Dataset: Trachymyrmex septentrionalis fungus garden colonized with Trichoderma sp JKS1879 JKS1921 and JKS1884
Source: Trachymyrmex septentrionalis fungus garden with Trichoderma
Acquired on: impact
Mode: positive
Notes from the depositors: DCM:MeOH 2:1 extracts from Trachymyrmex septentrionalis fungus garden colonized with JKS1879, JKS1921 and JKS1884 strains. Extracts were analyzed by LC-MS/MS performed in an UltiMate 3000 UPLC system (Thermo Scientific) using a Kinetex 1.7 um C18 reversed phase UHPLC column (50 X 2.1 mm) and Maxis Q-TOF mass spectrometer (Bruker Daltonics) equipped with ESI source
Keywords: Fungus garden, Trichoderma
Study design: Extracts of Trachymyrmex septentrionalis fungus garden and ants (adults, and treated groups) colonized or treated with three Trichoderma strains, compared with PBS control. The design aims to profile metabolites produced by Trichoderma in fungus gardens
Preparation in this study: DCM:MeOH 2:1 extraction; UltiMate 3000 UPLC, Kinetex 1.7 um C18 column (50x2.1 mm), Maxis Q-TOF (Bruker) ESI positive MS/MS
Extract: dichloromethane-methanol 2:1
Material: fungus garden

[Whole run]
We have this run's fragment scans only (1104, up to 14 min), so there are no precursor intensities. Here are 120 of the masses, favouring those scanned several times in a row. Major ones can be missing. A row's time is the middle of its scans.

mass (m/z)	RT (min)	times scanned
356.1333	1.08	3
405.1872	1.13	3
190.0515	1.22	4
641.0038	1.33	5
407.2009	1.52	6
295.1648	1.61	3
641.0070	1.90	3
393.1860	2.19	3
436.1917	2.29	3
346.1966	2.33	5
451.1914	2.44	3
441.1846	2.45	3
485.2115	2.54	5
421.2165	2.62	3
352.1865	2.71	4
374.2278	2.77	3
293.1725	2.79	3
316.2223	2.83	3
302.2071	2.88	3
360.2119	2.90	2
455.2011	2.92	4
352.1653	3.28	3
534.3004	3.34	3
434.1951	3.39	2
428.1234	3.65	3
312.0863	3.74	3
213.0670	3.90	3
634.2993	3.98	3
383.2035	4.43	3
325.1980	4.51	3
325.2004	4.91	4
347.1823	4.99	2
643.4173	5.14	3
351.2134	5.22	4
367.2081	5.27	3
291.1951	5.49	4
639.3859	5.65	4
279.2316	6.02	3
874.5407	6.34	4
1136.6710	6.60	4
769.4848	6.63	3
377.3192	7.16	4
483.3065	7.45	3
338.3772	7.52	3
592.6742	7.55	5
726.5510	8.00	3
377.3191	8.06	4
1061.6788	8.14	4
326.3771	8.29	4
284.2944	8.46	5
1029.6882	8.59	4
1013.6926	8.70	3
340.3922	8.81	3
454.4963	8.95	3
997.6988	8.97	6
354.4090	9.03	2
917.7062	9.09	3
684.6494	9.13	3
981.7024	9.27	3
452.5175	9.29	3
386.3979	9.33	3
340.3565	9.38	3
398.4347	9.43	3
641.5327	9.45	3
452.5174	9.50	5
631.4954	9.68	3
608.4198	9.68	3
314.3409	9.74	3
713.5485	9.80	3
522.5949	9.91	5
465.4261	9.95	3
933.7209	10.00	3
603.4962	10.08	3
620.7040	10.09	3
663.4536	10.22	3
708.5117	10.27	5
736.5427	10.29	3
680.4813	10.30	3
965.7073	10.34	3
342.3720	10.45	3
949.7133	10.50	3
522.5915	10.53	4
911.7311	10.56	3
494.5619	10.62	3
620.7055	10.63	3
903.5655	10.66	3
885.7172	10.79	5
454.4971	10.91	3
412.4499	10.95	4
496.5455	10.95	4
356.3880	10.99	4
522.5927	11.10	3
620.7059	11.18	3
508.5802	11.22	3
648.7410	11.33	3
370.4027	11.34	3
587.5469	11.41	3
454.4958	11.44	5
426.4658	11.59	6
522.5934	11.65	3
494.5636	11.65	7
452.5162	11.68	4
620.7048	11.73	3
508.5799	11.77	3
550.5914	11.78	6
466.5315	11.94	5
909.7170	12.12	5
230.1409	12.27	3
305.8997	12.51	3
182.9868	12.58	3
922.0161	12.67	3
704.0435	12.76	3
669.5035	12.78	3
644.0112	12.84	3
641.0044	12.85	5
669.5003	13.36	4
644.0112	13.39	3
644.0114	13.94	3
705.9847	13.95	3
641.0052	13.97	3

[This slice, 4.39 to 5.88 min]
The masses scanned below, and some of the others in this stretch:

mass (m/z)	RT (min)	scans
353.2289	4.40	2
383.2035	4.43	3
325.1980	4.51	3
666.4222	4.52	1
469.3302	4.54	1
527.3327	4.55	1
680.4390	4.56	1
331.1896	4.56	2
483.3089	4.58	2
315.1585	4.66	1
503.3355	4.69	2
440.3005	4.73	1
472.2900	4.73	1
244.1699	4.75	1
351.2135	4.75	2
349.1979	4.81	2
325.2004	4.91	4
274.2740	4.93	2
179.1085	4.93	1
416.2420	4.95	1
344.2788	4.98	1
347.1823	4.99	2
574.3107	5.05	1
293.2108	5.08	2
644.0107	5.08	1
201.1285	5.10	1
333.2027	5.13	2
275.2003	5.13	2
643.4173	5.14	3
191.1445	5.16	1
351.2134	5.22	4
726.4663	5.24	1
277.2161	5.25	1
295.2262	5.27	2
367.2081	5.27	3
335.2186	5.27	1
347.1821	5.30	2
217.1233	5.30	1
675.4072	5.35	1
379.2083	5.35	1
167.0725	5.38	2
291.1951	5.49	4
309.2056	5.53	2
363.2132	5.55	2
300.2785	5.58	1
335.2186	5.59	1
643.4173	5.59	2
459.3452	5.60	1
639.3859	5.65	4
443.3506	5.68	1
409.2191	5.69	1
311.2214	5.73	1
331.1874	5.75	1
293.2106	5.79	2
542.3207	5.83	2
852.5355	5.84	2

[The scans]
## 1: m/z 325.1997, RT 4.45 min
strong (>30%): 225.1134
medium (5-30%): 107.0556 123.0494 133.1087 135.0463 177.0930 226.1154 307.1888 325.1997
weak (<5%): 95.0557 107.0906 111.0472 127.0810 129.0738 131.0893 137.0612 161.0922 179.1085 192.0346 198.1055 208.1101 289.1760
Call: Ion formula probably C16H30NaO5+. This scan alone may not settle the call. Some main peaks are unassigned, so the spectrum may be mixed.

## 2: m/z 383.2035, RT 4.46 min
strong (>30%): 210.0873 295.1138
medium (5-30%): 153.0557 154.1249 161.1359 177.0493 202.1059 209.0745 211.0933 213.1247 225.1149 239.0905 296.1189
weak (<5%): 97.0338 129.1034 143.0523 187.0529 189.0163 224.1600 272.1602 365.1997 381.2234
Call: Ion formula probably C18H32NaO7+. The call may need more than this one scan.

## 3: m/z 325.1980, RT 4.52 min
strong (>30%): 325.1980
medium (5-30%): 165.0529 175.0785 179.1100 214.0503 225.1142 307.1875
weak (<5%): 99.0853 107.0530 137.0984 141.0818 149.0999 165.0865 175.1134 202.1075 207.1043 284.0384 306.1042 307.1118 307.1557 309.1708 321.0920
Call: Ion formula probably C16H30NaO5+. This scan alone may not settle the call.

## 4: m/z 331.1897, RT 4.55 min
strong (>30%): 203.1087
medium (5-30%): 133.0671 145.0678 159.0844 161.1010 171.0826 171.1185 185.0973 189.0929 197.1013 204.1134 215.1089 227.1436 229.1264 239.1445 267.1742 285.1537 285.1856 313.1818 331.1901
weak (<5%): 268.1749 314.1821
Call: Likely 15-Hydroxy-7-oxodehydroabietic acid, CC(C)(O)c1ccc2c(c1)C(=O)CC1C(C)(C(=O)O)CCCC21C or a close isomer (C20H26O4, [M+H]+). Likely class: Prenol lipids.
Chance of each structure for C20H26O4 [M+H]+:
  15-Hydroxy-7-oxodehydroabietic acid, CC(C)(O)c1ccc2c(c1)C(=O)CC1C(C)(C(=O)O)CCCC21C, p=0.32
  not listed, p=0.68
Assigned peaks:
  171.0826: C12H11O+ (loss of C8H16O3)
  171.1185: C13H15+ (loss of C7H12O4)
  185.0973: C13H13O+ (loss of C7H14O3)
  189.0929: C12H13O2+ (loss of C8H14O2)
  203.1087: C13H15O2+ (loss of C7H12O2)
  215.1089: C14H15O2+ (loss of C6H12O2)
  227.1436: C16H19O+ (loss of C4H8O3)
  239.1445: C17H19O+ (loss of C3H8O3)
  267.1742: C19H23O+ (loss of CH2O2 + H2O)
  285.1856: C19H25O2+ (loss of CH2O2)
  313.1818: C20H25O3+ (loss of H2O)
  331.1901: C20H27O4+ precursor

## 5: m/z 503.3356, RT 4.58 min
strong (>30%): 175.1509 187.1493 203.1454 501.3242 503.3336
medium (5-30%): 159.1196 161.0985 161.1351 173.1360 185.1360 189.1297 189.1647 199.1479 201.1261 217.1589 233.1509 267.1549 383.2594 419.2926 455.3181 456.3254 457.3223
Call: Unknown.

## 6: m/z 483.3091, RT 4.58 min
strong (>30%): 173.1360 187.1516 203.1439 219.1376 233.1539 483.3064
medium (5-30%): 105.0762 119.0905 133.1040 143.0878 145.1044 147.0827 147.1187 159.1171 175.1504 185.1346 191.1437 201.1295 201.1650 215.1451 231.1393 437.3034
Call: Composition C30H43O5+; not identified further.
Assigned peaks:
  147.1187: C11H15+
  159.1171: C12H15+
  175.1504: C13H19+
  185.1346: C14H17+
  191.1437: C13H19O+
  201.1295: C14H17O+
  201.1650: C15H21+
  203.1439: C14H19O+
  215.1451: C15H19O+
  219.1376: C14H19O2+
  231.1393: C15H19O2+
  233.1539: C15H21O2+

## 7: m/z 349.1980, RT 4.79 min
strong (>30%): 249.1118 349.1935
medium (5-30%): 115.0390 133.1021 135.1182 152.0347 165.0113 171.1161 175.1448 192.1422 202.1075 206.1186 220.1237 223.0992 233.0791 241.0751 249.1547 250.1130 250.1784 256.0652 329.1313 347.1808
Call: Low-mass fragments fit 135.1182 C10H15+, 133.1021 C10H13+.

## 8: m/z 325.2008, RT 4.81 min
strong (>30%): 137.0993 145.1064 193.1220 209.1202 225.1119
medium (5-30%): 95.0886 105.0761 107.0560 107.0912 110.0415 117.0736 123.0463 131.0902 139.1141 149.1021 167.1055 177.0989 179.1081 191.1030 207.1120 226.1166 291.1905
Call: Ion formula probably C18H29O5+. Some main peaks are unassigned, so the spectrum may be mixed.

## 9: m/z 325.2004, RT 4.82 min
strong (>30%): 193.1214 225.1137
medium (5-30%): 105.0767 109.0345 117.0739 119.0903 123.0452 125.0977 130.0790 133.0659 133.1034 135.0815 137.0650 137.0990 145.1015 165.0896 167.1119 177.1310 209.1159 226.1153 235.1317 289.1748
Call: C18H29O5+; most likely C18H28O5 as [M+H]+. No structure assigned.

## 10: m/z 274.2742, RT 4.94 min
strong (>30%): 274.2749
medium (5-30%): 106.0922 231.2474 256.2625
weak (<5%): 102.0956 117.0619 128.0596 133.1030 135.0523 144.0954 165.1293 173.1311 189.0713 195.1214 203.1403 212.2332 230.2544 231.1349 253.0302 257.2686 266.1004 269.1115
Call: Composition C16H36NO2+; not identified further.

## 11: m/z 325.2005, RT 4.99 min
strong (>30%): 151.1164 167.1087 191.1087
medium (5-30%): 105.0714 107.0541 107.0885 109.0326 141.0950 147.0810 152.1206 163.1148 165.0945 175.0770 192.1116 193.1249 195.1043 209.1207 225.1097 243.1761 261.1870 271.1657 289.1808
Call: Ion formula probably C18H29O5+. This scan alone may not settle the call.
Chance of each structure for C18H28O5 [M+H]+:
  CC(C)(C)c1ccc2c(c1)OCCOCCOCCOCCO2, p=0.26
  not listed, p=0.74
Assigned peaks:
  105.0714: C8H9+
  147.0810: C10H11O+ (loss of C8H18O4)
  167.1087: C10H15O2+ (loss of C8H14O3)
  175.0770: C11H11O2+
  191.1087: C12H15O2+ (loss of C6H14O3)
  193.1249: C12H17O2+ (loss of C6H12O3)
  243.1761: C17H23O+
  261.1870: C17H25O2+ (loss of CH2O2 + H2O)
  289.1808: C18H25O3+ (loss of 2 H2O)

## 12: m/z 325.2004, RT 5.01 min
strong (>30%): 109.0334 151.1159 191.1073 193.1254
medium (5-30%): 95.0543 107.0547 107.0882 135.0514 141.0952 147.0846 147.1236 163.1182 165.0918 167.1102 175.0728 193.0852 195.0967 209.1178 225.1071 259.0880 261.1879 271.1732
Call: Ion formula probably C18H29O5+. This scan alone may not settle the call. Some main peaks are unassigned, so the spectrum may be mixed.

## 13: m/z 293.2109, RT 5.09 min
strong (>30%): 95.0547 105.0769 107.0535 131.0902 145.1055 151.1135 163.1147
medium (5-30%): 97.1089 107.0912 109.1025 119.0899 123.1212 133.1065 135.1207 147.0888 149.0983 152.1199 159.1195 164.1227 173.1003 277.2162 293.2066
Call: Composition C18H29O3+; not identified further. Some main peaks are unassigned, so the spectrum may be mixed.

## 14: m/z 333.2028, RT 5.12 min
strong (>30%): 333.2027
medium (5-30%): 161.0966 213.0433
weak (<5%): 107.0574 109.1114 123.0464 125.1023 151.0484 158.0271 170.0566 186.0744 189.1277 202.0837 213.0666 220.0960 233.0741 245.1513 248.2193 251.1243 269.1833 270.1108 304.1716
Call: Ion formula probably C18H30NaO4+.

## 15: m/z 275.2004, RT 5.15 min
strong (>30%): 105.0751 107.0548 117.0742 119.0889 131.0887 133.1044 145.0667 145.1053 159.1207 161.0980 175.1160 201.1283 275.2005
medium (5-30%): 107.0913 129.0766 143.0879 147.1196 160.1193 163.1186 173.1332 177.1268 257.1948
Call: Ion formula probably C18H27O2+. Another ion of the same compound would help confirm this. Some main peaks are unassigned, so the spectrum may be mixed.

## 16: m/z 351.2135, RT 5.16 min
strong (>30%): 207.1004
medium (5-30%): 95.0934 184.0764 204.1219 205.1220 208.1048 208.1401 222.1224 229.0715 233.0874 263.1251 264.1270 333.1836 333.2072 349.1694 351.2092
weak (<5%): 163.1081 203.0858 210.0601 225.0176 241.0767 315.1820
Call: A weak lead: FA 18:2;O3, C18H32O5, [M+Na]+. This scan alone may not settle the call.
Assigned peaks:
  205.1220: C11H18NaO2+ (loss of C7H14O3)
  207.1004: C10H16NaO3+ (loss of C8H16O2)
  263.1251: C13H20NaO4+ (loss of C5H12O)
  333.2072: C18H30NaO4+ (loss of H2O)

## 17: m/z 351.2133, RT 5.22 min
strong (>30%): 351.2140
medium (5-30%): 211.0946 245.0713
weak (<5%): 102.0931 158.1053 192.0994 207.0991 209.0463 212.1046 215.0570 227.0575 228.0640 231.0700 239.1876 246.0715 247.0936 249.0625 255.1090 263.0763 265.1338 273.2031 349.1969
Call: A weak lead: FA 18:2;O3, C18H32O5, [M+Na]+. This scan alone may not settle the call.
Assigned peaks:
  207.0991: C10H16NaO3+ (loss of C8H16O2)
  211.0946: C9H16NaO4+ (loss of C9H16O)
  351.2140: C18H32NaO5+ precursor

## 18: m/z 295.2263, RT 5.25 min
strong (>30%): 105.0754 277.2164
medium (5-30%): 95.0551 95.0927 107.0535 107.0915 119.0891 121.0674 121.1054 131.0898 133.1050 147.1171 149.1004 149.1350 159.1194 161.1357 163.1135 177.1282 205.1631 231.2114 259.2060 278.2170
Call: Composition C18H31O3+; not identified further. Some main peaks are unassigned, so the spectrum may be mixed.

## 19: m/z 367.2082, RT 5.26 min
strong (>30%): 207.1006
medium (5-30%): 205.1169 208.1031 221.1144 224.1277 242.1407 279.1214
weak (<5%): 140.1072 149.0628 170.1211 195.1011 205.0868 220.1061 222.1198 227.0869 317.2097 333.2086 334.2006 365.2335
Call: A weak lead: FA 18:2;O4, C18H32O6, [M+Na]+. This scan alone may not settle the call.
Assigned peaks:
  207.1006: C10H16NaO3+ (loss of C8H16O3)
  221.1144: C11H18NaO3+ (loss of C7H14O3)
  279.1214: C13H20NaO5+ (loss of C5H12O)

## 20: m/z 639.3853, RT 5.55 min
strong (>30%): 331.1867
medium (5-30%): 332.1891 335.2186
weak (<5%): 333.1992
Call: Composition C36H56NaO8+; not identified further. This scan alone may not settle the call.

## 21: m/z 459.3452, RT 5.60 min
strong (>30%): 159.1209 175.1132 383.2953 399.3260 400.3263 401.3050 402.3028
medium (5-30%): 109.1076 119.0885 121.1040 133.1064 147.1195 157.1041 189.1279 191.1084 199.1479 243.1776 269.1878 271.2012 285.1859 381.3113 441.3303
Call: Ion formula probably C29H47O4+.
Chance of each structure for C29H46O4 [M+H]+:
  CC(=O)OC1CCC2(C)C(CC(=O)C34OC35CCC(C(C)CCCC(C)C)C5(C)CCC24)C1, p=0.18
  Tigogenin acetate, CC(=O)OC1CCC2(C)C(CCC3C2CCC2(C)C3CC3OC4(CCC(C)CO4)C(C)C32)C1, p=0.11
  CC(=O)OC1CCC2(C)C3CCC4(C)C(C(C)CCCC(C)C)CCC4C34C=CC2(C1)OO4, p=0.03
  not listed, p=0.68
Assigned peaks:
  175.1132: C12H15O+
  189.1279: C13H17O+
  191.1084: C12H15O2+
  199.1479: C15H19+
  243.1776: C17H23O+
  285.1859: C19H25O2+ (loss of C10H22O2)
  383.2953: C26H39O2+ (loss of C3H8O2)
  399.3260: C27H43O2+ (loss of C2H4O2)
  401.3050: C26H41O3+ (loss of C3H6O)

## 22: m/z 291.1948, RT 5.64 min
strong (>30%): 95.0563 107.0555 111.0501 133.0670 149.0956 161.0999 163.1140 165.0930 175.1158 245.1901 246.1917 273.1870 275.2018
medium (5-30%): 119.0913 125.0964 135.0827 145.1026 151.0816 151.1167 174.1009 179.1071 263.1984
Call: Composition C18H27O3+; not identified further. Some main peaks are unassigned, so the spectrum may be mixed.

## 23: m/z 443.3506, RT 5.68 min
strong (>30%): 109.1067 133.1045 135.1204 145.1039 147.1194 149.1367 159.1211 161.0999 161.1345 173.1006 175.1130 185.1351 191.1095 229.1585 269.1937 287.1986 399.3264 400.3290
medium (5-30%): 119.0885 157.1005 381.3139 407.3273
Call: Low-mass fragments fit 161.1345 C12H17+.

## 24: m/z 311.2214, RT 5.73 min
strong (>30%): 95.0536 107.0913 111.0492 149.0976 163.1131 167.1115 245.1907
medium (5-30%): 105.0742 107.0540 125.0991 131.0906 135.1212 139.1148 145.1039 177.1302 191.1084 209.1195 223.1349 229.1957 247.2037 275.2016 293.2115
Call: Composition C18H31O4+; not identified further. This scan alone may not settle the call. Some main peaks are unassigned, so the spectrum may be mixed.

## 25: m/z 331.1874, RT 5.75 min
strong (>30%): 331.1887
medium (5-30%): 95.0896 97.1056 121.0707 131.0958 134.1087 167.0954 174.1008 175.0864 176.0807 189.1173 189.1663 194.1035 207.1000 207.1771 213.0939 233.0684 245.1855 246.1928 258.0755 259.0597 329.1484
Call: Ion formula probably C18H28NaO4+. Another ion of the same compound would help confirm this.

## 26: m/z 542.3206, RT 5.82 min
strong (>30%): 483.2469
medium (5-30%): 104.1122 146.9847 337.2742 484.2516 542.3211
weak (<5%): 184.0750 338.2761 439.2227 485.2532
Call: Ion formula probably C28H49NO7P+. This scan alone may not settle the call.

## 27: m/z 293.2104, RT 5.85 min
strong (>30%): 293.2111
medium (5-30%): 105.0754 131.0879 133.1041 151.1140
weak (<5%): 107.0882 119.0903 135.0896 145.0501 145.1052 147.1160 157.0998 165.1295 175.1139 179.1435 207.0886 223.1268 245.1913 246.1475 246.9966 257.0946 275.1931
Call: Ion formula probably C18H29O3+.

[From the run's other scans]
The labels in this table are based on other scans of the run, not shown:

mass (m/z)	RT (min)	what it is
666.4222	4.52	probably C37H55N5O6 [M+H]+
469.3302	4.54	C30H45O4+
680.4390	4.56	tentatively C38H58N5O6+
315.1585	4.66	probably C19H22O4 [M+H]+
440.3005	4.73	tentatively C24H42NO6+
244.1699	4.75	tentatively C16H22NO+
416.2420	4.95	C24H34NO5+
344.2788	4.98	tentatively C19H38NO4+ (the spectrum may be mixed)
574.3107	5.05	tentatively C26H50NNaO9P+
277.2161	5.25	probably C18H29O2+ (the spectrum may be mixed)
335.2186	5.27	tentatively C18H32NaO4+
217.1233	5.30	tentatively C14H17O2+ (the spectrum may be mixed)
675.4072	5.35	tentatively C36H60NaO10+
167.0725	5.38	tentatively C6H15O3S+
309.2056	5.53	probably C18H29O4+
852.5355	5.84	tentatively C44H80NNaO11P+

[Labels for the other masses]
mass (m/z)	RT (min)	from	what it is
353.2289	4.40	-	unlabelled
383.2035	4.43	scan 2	tentatively C18H32NaO7+
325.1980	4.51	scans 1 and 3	tentatively C16H30NaO5+ (the spectrum may be mixed)
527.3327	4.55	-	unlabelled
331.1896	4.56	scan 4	likely 15-Hydroxy-7-oxodehydroabietic acid or an isomer, C20H26O4 [M+H]+
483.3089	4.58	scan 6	C30H43O5+
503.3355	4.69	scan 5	unlabelled
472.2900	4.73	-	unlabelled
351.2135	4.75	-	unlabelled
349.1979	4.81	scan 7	unlabelled
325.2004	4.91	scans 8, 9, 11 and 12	probably C18H28O5 [M+H]+
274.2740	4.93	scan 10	probably C16H36NO2+
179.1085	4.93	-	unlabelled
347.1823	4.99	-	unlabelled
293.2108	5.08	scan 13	probably C18H29O3+ (the spectrum may be mixed)
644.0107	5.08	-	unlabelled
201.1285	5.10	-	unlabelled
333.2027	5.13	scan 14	tentatively C18H30NaO4+
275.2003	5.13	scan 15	tentatively C18H27O2+ (the spectrum may be mixed)
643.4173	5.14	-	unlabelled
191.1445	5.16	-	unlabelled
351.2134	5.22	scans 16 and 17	tentatively FA 18:2;O3, C18H32O5 [M+Na]+
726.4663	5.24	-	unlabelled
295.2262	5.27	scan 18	probably C18H31O3+ (the spectrum may be mixed)
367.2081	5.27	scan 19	tentatively FA 18:2;O4, C18H32O6 [M+Na]+
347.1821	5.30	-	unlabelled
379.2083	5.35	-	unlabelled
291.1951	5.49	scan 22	probably C18H27O3+ (the spectrum may be mixed)
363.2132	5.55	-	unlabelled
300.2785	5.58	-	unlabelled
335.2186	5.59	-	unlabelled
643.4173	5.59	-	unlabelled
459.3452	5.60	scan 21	tentatively C29H47O4+
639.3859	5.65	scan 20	probably C36H56NaO8+
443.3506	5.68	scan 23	unlabelled
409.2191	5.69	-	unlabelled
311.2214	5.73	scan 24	probably C18H31O4+ (the spectrum may be mixed)
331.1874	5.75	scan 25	tentatively C18H28NaO4+
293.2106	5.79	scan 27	tentatively C18H29O3+
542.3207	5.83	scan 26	tentatively C28H49NO7P+